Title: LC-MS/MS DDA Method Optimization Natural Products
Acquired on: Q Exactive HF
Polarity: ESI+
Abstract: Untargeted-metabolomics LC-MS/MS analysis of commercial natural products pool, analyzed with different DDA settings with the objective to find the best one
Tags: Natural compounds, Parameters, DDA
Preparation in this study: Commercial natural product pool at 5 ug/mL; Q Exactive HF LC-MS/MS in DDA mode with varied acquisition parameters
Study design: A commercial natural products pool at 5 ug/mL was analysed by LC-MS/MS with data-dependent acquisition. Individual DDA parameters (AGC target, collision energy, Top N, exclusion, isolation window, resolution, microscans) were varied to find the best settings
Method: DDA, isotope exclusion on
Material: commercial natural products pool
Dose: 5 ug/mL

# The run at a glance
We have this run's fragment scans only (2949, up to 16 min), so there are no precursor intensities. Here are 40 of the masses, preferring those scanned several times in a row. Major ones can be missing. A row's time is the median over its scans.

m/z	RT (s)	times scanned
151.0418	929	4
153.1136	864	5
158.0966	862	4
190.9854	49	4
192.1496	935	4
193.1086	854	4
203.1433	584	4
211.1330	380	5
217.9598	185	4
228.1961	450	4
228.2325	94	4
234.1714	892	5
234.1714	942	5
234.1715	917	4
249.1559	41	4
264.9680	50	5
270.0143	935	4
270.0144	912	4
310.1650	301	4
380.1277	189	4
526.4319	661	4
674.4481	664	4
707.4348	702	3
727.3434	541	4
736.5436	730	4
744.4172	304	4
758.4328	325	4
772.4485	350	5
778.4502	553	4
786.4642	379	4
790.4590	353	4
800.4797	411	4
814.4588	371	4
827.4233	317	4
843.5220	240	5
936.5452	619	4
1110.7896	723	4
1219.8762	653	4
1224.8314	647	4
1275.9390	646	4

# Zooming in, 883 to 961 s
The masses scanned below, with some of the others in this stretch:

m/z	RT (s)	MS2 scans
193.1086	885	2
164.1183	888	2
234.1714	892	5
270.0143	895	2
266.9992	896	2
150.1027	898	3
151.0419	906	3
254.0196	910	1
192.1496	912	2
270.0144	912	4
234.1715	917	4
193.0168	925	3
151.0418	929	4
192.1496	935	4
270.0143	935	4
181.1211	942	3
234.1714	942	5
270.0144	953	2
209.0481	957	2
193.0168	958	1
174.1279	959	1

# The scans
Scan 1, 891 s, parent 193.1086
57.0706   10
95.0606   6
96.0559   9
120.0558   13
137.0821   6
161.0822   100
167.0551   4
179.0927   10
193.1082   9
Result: Fragments: 161.0822 C8H9N4+, 120.0558 C6H6N3+. Best ion formula, uncertain: C9H13N4O+.

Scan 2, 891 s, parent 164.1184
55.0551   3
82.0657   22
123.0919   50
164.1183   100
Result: Composition C9H14N3+; not identified further.

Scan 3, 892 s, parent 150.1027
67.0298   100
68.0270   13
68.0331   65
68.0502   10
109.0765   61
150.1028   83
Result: Composition C8H12N3+; not identified further.

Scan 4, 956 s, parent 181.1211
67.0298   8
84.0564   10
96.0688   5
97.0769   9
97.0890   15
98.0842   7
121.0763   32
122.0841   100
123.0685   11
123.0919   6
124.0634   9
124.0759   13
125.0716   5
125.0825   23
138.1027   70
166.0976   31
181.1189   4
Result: Small ions: 166.0976 C8H12N3O+, 138.1027 C7H12N3+, 125.0825 C5H9N4+, 124.0759 C7H10NO+, 121.0763 C7H9N2+.

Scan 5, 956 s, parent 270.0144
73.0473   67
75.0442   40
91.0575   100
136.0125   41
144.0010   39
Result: Likely siloxane background ion. This scan alone may not settle the call.

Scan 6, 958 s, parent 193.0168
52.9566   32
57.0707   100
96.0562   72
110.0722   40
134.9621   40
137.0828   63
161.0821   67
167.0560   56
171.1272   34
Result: Likely magnesium adduct ion: MgC8H9O2S+. This scan alone may not settle the call.

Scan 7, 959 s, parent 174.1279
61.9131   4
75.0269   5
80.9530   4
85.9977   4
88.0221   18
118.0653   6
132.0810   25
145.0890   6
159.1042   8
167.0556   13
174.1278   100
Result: Losses from the precursor: C3H6 to 132.0810, C4H8 to 118.0653. Likely 2,2,4-Trimethyl-1,2-dihydroquinoline, CC1=CC(C)(C)Nc2ccccc21 (C12H15N, [M+H]+).

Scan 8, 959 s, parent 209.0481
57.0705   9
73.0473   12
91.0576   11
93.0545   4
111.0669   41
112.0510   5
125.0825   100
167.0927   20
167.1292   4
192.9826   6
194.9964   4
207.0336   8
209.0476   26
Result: Likely metal adduct ion. This scan alone may not settle the call.

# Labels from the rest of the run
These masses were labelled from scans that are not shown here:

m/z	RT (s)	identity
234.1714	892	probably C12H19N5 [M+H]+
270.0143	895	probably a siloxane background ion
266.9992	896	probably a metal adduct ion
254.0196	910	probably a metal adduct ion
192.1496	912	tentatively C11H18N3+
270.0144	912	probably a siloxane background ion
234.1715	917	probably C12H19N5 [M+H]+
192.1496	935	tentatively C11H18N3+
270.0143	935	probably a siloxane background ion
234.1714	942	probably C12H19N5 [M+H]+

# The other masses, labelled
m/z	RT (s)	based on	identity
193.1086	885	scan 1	tentatively C9H13N4O+
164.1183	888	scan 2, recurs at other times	C9H14N3+ (perhaps background, or a peak's tail)
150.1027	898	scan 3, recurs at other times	C8H12N3+ (perhaps background, or a peak's tail)
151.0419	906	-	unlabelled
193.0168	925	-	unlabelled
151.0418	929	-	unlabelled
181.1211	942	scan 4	unlabelled
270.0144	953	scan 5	probably a siloxane background ion
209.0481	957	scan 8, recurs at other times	probably a metal adduct ion (perhaps background, or a peak's tail)
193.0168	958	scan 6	probably a magnesium adduct ion
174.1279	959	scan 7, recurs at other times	likely 2,2,4-Trimethyl-1,2-dihydroquinoline, C12H15N [M+H]+, usually a lab contaminant (perhaps background, or a peak's tail)